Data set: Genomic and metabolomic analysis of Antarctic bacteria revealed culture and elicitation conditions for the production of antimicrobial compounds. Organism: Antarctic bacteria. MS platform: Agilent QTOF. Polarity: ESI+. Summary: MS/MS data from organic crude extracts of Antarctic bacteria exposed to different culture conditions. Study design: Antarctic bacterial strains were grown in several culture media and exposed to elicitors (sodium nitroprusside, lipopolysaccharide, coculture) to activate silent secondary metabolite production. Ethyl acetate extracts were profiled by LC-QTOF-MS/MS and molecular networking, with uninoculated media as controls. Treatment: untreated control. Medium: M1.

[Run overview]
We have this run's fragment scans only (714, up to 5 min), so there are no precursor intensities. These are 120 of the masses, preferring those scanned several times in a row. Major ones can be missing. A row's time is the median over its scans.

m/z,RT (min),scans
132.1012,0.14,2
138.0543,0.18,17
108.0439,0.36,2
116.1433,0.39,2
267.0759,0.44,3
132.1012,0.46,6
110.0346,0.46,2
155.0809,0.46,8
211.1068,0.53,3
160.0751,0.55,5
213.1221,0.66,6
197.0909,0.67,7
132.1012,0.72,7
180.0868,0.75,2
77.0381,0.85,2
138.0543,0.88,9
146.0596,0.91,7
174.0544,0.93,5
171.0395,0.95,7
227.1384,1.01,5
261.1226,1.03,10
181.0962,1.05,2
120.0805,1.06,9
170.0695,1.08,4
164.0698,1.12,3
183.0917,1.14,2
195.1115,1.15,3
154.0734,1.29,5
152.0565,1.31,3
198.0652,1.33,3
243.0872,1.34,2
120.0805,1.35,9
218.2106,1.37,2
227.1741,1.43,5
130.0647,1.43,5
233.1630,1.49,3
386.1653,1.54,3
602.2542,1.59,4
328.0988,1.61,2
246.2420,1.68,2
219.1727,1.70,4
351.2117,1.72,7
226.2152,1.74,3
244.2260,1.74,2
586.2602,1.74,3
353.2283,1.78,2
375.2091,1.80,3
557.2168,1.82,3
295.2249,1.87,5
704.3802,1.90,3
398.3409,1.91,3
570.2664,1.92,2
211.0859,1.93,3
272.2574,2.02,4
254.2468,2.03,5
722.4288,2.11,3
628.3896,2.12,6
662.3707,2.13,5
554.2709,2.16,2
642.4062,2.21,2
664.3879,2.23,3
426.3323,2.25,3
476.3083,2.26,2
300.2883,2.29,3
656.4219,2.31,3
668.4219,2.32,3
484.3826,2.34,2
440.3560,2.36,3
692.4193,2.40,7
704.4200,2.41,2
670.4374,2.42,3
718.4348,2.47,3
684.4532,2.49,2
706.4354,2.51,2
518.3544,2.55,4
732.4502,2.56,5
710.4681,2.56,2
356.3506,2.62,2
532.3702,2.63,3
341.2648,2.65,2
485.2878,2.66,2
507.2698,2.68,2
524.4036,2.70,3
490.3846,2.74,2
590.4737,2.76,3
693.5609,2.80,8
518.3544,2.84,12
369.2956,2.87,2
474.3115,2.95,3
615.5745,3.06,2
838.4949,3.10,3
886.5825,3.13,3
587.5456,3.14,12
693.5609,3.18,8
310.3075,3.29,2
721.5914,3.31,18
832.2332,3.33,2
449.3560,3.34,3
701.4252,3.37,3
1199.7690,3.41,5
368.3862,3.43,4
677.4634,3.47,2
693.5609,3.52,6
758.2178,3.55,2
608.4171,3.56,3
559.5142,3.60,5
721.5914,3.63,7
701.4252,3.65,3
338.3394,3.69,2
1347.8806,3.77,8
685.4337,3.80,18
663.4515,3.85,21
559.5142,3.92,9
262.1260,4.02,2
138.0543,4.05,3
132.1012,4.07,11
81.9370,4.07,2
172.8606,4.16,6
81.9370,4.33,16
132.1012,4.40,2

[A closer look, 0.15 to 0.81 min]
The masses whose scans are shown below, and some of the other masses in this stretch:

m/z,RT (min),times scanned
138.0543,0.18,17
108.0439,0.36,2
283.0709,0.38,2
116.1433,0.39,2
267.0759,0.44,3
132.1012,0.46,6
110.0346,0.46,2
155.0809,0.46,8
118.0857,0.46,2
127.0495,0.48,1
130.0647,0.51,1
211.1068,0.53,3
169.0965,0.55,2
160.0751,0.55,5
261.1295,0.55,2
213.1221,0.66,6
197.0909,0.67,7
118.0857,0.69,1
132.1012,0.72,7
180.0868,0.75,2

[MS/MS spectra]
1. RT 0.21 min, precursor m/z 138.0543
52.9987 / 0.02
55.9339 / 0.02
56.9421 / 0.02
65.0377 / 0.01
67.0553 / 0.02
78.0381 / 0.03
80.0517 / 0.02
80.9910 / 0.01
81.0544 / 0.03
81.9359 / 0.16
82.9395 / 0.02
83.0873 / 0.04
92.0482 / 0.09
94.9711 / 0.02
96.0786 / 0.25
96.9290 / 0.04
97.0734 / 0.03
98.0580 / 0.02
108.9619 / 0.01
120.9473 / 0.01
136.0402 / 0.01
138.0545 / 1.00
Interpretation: Ion formula probably C7H8NO2+.

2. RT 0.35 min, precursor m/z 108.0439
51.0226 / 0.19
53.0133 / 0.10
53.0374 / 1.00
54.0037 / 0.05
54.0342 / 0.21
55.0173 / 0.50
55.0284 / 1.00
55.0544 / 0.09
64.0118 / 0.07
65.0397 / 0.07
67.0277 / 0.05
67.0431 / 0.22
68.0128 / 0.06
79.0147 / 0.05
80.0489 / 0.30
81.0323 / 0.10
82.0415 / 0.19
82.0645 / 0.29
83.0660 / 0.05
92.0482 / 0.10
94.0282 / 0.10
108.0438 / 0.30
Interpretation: Composition C6H6NO+; not identified further.
Fragment ions:
- 51.0226 = C4H3+ loss of C2H3NO
- 53.0374 = C4H5+ loss of C2HNO
- 54.0342 = C3H4N+ loss of C3H2O
- 55.0173 = C3H3O+ loss of C3H3N
- 65.0397 = C5H5+ loss of HNCO
- 68.0128 = C3H2NO+ loss of C3H4
- 80.0489 = C5H6N+ loss of CO
- 81.0323 = C5H5O+ loss of HCN
- 94.0282 = C5H4NO+ loss of CH2
- 108.0438 = C6H6NO+ (precursor)

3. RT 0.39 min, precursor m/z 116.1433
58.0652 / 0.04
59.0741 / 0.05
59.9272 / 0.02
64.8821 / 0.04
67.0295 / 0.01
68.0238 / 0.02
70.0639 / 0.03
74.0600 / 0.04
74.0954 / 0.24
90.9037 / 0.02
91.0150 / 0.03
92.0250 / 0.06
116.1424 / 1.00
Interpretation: Ion formula probably C7H18N+. Likely class: Organonitrogen compounds.
Fragment ions:
- 58.0652 = C3H8N+ loss of C4H10
- 74.0954 = C4H12N+ loss of C3H6
- 116.1424 = C7H18N+ (precursor)

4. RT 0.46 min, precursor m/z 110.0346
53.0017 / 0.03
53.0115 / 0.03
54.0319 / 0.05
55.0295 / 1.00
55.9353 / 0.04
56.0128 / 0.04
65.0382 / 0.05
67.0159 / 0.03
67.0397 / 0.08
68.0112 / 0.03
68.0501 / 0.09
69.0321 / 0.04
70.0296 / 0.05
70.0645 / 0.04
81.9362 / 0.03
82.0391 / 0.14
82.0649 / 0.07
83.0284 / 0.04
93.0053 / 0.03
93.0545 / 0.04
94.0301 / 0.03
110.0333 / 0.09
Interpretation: C4H4N3O+; most likely C4H3N3O as [M+H]+. No structure assigned.
Fragment ions:
- 55.0295 = C2H3N2+ loss of C2HNO
- 70.0296 = C3H4NO+ loss of CN2
- 82.0391 = C3H4N3+ loss of CO
- 110.0333 = C4H4N3O+ (precursor)

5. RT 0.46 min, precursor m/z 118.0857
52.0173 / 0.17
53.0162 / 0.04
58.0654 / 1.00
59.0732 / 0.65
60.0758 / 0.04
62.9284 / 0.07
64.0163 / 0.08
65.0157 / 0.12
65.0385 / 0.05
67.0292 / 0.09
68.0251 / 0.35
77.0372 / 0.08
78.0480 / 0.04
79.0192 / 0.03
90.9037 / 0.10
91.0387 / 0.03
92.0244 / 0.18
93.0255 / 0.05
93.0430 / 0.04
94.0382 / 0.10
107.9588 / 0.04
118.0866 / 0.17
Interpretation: Composition C5H12NO2+; not identified further.
Fragment ions:
- 52.0173 = C3H2N+
- 58.0654 = C3H8N+ loss of C2H4O2
- 65.0385 = C5H5+ loss of 2 H2O + NH3
- 118.0866 = C5H12NO2+ (precursor)

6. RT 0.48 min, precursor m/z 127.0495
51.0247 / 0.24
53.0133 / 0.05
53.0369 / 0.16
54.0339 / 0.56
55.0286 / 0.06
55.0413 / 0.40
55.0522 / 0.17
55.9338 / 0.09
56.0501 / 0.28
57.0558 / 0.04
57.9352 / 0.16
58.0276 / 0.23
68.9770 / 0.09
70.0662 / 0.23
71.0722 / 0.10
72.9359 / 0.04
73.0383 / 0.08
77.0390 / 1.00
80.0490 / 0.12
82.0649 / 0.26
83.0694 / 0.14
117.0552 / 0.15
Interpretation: C5H7N2O2+; most likely C5H6N2O2 as [M+H]+. No structure assigned. Some main peaks are unassigned, so the spectrum may be mixed.

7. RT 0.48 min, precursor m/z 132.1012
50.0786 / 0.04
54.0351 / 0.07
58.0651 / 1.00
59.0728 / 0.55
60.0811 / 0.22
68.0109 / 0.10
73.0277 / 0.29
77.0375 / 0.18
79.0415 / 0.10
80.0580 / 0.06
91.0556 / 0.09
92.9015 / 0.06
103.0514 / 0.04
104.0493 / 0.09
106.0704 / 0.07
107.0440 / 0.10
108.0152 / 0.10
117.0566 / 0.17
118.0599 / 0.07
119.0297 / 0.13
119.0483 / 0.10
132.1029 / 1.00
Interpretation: Composition C6H14NO2+; not identified further. This scan alone may not settle the call.
Structure candidates, most likely first:
- (2-hydroxy-3-oxopropyl)-trimethylazanium, C[N+](C)(C)CC(O)C=O as [M]+, p=17%
- Beta-alanine betaine, C[N+](C)(C)CCC(=O)[O-] as [M+H]+, p=13%
- other, p=70%
Fragment ions:
- 54.0351 = C3H4N+
- 58.0651 = C3H8N+ loss of C3H6O2
- 60.0811 = C3H10N+ loss of C3H4O2
- 73.0277 = C3H5O2+ loss of C3H9N
- 132.1029 = C6H14NO2+ (precursor)

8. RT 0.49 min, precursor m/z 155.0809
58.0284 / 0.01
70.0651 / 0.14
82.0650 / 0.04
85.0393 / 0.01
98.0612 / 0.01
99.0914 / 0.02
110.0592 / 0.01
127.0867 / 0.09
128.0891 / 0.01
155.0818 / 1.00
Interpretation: Cyclo-prolylglycine, O=C1NCC(=O)N2CCCC12 or a close isomer (C7H10N2O2, [M+H]+). Likely class: Carboxylic acids and derivatives.
Fragment ions:
- 58.0284 = C2H4NO+ loss of C5H7NO
- 70.0651 = C4H8N+ loss of C3H3NO2
- 82.0650 = C5H8N+ loss of C2H3NO2
- 85.0393 = C3H5N2O+ loss of C4H6O
- 98.0612 = C5H8NO+ loss of C2H3NO
- 99.0914 = C5H11N2+ loss of C2O2
- 110.0592 = C6H8NO+ loss of CH3NO
- 127.0867 = C6H11N2O+ loss of CO
- 155.0818 = C7H11N2O2+ (precursor)

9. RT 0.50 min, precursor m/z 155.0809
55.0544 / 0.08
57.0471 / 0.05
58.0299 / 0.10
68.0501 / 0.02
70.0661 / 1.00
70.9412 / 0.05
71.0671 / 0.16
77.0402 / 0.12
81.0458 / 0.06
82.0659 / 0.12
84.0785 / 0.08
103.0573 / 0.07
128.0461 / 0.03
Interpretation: C7H11N2O2+; most likely C7H10N2O2 as [M+H]+. No structure assigned. Likely class: Carboxylic acids and derivatives.
Structure candidates for C7H10N2O2 [M+H]+, most likely first:
- Cyclo-prolylglycine, O=C1NCC(=O)N2CCCC12, p=46%
- other, p=54%
Fragment ions:
- 55.0544 = C4H7+ loss of C3H4N2O2
- 58.0299 = C2H4NO+ loss of C5H7NO
- 70.0661 = C4H8N+ loss of C3H3NO2
- 81.0458 = C4H5N2+ loss of C3H6O2
- 82.0659 = C5H8N+ loss of C2H3NO2

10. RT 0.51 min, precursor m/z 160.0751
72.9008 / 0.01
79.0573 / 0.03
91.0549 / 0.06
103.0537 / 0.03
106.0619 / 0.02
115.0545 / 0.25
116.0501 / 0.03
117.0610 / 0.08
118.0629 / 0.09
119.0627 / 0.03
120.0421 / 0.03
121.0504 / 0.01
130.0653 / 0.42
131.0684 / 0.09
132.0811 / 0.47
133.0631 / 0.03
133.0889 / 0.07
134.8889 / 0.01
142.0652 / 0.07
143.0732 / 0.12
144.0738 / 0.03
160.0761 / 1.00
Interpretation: Composition C10H10NO+; not identified further. Likely class: Quinolines and derivatives.
Fragment ions:
- 91.0549 = C7H7+ loss of C3H3NO
- 103.0537 = C8H7+ loss of C2H3NO
- 115.0545 = C9H7+ loss of CH3NO
- 116.0501 = C8H6N+ loss of C2H4O
- 130.0653 = C9H8N+ loss of CH2O
- 132.0811 = C9H10N+ loss of CO
- 133.0631 = C9H9O+ loss of HCN
- 142.0652 = C10H8N+ loss of H2O
- 160.0761 = C10H10NO+ (precursor)

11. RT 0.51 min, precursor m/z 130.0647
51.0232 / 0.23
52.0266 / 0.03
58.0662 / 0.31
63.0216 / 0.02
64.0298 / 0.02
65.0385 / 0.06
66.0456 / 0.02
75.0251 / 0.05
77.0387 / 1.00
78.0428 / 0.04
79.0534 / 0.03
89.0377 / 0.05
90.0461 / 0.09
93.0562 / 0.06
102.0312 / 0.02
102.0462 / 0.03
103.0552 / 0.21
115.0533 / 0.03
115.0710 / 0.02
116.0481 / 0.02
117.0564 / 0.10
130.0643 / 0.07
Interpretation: Composition C9H8N+; not identified further. May be an in-source fragment.
Fragment ions:
- 51.0232 = C4H3+ loss of C5H5N
- 65.0385 = C5H5+ loss of C4H3N
- 77.0387 = C6H5+ loss of C3H3N
- 89.0377 = C7H5+ loss of C2H3N
- 103.0552 = C8H7+ loss of HCN
- 130.0643 = C9H8N+ (precursor)

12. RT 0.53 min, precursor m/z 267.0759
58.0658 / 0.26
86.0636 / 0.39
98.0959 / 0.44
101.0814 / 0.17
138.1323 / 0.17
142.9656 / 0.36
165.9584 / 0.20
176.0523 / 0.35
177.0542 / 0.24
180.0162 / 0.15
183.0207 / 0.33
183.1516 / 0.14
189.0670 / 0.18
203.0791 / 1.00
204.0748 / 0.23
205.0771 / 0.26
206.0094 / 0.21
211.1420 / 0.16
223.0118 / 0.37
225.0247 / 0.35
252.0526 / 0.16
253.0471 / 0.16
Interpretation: Ion formula probably C10H16N2NaO3S+. This scan alone may not settle the call.
Structure candidates for C10H16N2O3S [M+Na]+, most likely first:
- Cyclo(L-Pro-OMet), C[S+]([O-])CCC1NC(=O)C2CCCN2C1=O, p=26%
- other, p=74%
Fragment ions:
- 58.0658 = C3H8N+
- 98.0959 = C6H12N+ loss of C4H4NNaO3S
- 176.0523 = C10H10NS+
- 203.0791 = C9H12N2NaO2+ loss of CH4OS
- 205.0771 = C9H14N2NaS+ loss of CH2O3
- 223.0118 = C7H8N2NaO3S+ loss of C3H8

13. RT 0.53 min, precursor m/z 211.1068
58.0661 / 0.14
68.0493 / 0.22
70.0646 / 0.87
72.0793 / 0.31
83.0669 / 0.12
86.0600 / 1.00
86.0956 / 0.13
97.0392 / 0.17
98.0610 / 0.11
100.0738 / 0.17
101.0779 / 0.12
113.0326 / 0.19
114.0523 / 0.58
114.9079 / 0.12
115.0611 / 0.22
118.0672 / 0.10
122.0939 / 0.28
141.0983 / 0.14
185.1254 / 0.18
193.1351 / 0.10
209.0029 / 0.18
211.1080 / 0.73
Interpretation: Ion formula probably C10H15N2O3+. Likely class: Carboxylic acids and derivatives.
Structure candidates for C10H14N2O3 [M+H]+, most likely first:
- Cyclic-Pro-hyp, O=C1C2CC(O)CN2C(=O)C2CCCN12, p=43%
- other, p=57%
Fragment ions:
- 58.0661 = C3H8N+ loss of C7H7NO3
- 68.0493 = C4H6N+ loss of C6H9NO3
- 70.0646 = C4H8N+ loss of C6H7NO3
- 72.0793 = C4H10N+ loss of C6H5NO3
- 86.0600 = C4H8NO+ loss of C6H7NO2
- 86.0956 = C5H12N+ loss of C5H3NO3
- 97.0392 = C4H5N2O+ loss of C6H10O2
- 98.0610 = C5H8NO+ loss of C5H7NO2
- 100.0738 = C5H10NO+ loss of C5H5NO2
- 113.0326 = C4H5N2O2+ loss of C6H10O
- 211.1080 = C10H15N2O3+ (precursor)

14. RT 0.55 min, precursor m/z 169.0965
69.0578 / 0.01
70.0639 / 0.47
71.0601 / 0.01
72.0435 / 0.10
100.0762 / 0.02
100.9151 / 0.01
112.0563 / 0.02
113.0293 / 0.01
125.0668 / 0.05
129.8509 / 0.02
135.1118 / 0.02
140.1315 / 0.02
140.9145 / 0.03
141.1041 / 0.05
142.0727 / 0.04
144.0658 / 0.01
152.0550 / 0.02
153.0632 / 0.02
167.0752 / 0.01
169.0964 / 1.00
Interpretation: C8H13N2O2+; most likely C8H12N2O2 as [M+H]+. No structure assigned. This scan alone may not settle the call.
Fragment ions:
- 70.0639 = C4H8N+ loss of C4H5NO2
- 72.0435 = C3H6NO+ loss of C5H7NO
- 169.0964 = C8H13N2O2+ (precursor)

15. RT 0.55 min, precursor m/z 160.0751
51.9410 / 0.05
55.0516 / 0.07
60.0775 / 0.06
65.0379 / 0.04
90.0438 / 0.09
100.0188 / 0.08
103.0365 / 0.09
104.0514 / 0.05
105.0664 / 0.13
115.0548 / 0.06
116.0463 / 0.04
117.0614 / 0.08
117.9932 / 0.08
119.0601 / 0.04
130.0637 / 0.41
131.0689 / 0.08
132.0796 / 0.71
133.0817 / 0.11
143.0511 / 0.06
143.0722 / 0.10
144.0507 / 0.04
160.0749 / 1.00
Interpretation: C10H10NO+; most likely C10H9NO as [M+H]+. No structure assigned.
Fragment ions:
- 65.0379 = C5H5+ loss of C5H5NO
- 115.0548 = C9H7+ loss of CH3NO
- 130.0637 = C9H8N+ loss of CH2O
- 132.0796 = C9H10N+ loss of CO
- 160.0749 = C10H10NO+ (precursor)

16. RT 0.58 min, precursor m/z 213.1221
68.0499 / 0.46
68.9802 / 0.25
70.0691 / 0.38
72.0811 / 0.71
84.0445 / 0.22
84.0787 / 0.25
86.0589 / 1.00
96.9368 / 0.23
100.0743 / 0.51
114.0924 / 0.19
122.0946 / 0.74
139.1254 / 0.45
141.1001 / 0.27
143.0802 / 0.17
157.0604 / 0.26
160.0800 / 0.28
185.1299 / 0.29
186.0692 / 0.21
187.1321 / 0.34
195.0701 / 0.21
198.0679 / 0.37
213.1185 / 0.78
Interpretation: Mass differences fit C4H8 to 157.0604, C5H7NO3 to 84.0787. Formula candidates: C10H17N2O3+ 0.72. Top candidate: [M+H]+ of C10H16N2O3. Under C10H17N2O3+: assigned product ions: 157.0604 C6H9N2O3+, 143.0802 C6H11N2O2+, 141.1001 C7H13N2O+, 122.0946 C8H12N+, 114.0924 C6H12NO+, 100.0743 C5H10NO+, 86.0589 C4H8NO+, 84.0445 C4H6NO+, 72.0811 C4H10N+, 68.0499 C4H6N+. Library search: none.

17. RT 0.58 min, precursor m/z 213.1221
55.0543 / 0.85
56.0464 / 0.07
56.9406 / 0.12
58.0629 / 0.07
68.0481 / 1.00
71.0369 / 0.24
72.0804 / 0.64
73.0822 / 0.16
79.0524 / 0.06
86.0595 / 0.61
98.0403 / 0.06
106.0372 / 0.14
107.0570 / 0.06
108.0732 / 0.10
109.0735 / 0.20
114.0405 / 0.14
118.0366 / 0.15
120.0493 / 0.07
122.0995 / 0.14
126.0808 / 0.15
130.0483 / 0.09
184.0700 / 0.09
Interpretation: C10H17N2O3+; most likely C10H16N2O3 as [M+H]+. No structure assigned. Likely class: Carboxylic acids and derivatives.
Structure candidates for C10H16N2O3 [M+H]+, most likely first:
- CC(C)C1NC(=O)C2CC(O)CN2C1=O, p=49%
- CC(C)C1NC(=O)C2C(O)CCN2C1=O, p=10%
- other, p=41%
Fragment ions:
- 55.0543 = C4H7+ loss of C6H10N2O3
- 68.0481 = C4H6N+ loss of C6H11NO3
- 72.0804 = C4H10N+ loss of C6H7NO3
- 79.0524 = C6H7+ loss of C4H10N2O3
- 86.0595 = C4H8NO+ loss of C6H9NO2
- 130.0483 = C5H8NO3+ loss of C5H9N

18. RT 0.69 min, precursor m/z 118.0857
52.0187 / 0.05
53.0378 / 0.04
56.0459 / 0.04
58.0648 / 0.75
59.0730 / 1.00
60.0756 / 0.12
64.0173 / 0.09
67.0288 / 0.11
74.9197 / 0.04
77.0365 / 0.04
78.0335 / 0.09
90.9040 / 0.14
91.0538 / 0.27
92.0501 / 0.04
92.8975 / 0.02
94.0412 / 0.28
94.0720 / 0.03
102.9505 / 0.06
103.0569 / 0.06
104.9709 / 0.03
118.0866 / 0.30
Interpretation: Composition C5H12NO2+; not identified further. Likely class: Carboxylic acids and derivatives.
Fragment ions:
- 52.0187 = C3H2N+
- 53.0378 = C4H5+
- 58.0648 = C3H8N+ loss of C2H4O2
- 118.0866 = C5H12NO2+ (precursor)

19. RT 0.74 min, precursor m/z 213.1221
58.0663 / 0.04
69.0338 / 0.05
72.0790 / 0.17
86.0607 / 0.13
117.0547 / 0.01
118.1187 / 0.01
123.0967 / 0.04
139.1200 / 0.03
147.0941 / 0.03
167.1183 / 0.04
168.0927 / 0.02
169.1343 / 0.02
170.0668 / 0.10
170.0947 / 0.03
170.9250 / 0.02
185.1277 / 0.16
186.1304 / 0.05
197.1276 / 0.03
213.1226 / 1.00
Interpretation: Ion formula probably C10H17N2O3+.
Structure candidates for C10H16N2O3 [M+H]+, most likely first:
- 5-ethyl-1-methyl-5-propan-2-yl-1,3-diazinane-2,4,6-trione, CCC1(C(C)C)C(=O)NC(=O)N(C)C1=O, p=10%
- staphyloamide B, CC(C)C1NC(=O)C2(O)CCCN2C1=O, p=6%
- CC(C)C1NC(=O)C2CC(O)CN2C1=O, p=4%
- other, p=80%
Fragment ions:
- 58.0663 = C3H8N+ loss of C7H9NO3
- 69.0338 = C4H5O+ loss of C6H12N2O2
- 72.0790 = C4H10N+ loss of C6H7NO3
- 86.0607 = C4H8NO+ loss of C6H9NO2
- 117.0547 = C5H9O3+ loss of C5H8N2
- 167.1183 = C9H15N2O+ loss of CH2O2
- 169.1343 = C9H17N2O+ loss of CO2
- 185.1277 = C9H17N2O2+ loss of CO
- 213.1226 = C10H17N2O3+ (precursor)

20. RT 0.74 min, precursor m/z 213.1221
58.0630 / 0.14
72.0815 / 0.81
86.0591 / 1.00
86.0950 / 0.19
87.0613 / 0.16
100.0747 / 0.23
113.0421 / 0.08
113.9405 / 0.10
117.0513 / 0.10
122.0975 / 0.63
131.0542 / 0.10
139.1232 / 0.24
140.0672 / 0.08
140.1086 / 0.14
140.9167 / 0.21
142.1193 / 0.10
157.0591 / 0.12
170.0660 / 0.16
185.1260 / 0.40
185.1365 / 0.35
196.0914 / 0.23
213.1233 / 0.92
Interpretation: C10H17N2O3+; most likely C10H16N2O3 as [M+H]+. No structure assigned. Likely class: Carboxylic acids and derivatives.
Structure candidates for C10H16N2O3 [M+H]+, most likely first:
- CC(C)C1NC(=O)C2CC(O)CN2C1=O, p=48%
- CC(C)C1NC(=O)C2C(O)CCN2C1=O, p=6%
- other, p=46%
Fragment ions:
- 72.0815 = C4H10N+ loss of C6H7NO3
- 86.0591 = C4H8NO+ loss of C6H9NO2
- 86.0950 = C5H12N+ loss of C5H5NO3
- 100.0747 = C5H10NO+ loss of C5H7NO2
- 122.0975 = C8H12N+ loss of C2H5NO3
- 139.1232 = C8H15N2+ loss of C2H2O3
- 157.0591 = C6H9N2O3+ loss of C4H8
- 185.1260 = C9H17N2O2+ loss of CO
- 213.1233 = C10H17N2O3+ (precursor)

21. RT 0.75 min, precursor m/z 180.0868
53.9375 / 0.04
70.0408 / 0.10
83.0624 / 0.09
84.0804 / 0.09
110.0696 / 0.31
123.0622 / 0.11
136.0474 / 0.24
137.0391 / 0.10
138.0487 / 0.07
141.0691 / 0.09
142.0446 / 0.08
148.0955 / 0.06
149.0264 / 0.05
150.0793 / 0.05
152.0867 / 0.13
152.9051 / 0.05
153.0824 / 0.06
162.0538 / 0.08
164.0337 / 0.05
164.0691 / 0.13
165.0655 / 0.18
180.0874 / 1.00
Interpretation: Fragments with one fitting formula: 148.0955 C6H14NO3+. No confident formula. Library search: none.

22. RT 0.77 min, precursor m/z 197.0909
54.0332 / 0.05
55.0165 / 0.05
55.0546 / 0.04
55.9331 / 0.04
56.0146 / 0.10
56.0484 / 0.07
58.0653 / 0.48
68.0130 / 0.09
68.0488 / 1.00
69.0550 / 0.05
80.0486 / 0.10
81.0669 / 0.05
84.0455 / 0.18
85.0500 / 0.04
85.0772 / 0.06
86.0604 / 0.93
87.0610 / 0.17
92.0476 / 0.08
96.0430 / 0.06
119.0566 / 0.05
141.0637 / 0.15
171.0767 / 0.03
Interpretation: C9H13N2O3+; most likely C9H12N2O3 as [M+H]+. No structure assigned.
Structure candidates for C9H12N2O3 [M+H]+, most likely first:
- C=CCN1C(=O)N2CCCC2(O)C1=O, p=4%
- C=CCN1C(=O)C2CC(O)CN2C1=O (in silico), p=3%
- C=CC1NC(=O)C2CC(O)CN2C1=O (in silico), p=3%
- O=C1C2CC(O)CN2C(=O)N1C1CC1 (in silico), p=3%
- other, p=87%
Fragment ions:
- 54.0332 = C3H4N+ loss of C6H9NO3
- 55.0165 = C3H3O+ loss of C6H10N2O2
- 56.0484 = C3H6N+ loss of C6H7NO3
- 58.0653 = C3H8N+ loss of C6H5NO3
- 68.0130 = C3H2NO+ loss of C6H11NO2
- 68.0488 = C4H6N+ loss of C5H7NO3
- 80.0486 = C5H6N+ loss of C4H7NO3
- 84.0455 = C4H6NO+ loss of C5H7NO2
- 85.0772 = C4H9N2+ loss of C5H4O3
- 86.0604 = C4H8NO+ loss of C5H5NO2
- 92.0476 = C6H6N+ loss of C3H7NO3
- 96.0430 = C5H6NO+ loss of C4H7NO2

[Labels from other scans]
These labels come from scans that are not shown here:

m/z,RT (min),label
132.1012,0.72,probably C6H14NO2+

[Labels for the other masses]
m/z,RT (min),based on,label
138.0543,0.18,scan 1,tentatively C7H8NO2+
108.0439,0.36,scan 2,C6H6NO+
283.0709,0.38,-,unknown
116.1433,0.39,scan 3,tentatively C7H18N+
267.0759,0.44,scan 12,tentatively C10H16N2NaO3S+
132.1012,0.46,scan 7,probably C6H14NO2+
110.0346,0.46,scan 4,probably C4H3N3O [M+H]+
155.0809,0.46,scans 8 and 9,"Cyclo-prolylglycine or an isomer, C7H10N2O2 [M+H]+"
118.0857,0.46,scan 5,C5H12NO2+
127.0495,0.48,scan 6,probably C5H6N2O2 [M+H]+ (the spectrum may be mixed)
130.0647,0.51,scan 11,C9H8N+
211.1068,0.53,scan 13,tentatively C10H15N2O3+
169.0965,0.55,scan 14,probably C8H12N2O2 [M+H]+
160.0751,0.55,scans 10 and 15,probably C10H9NO [M+H]+
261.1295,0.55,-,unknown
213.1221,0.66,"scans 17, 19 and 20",probably C10H16N2O3 [M+H]+
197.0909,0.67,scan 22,probably C9H12N2O3 [M+H]+
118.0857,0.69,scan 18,C5H12NO2+
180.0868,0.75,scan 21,unknown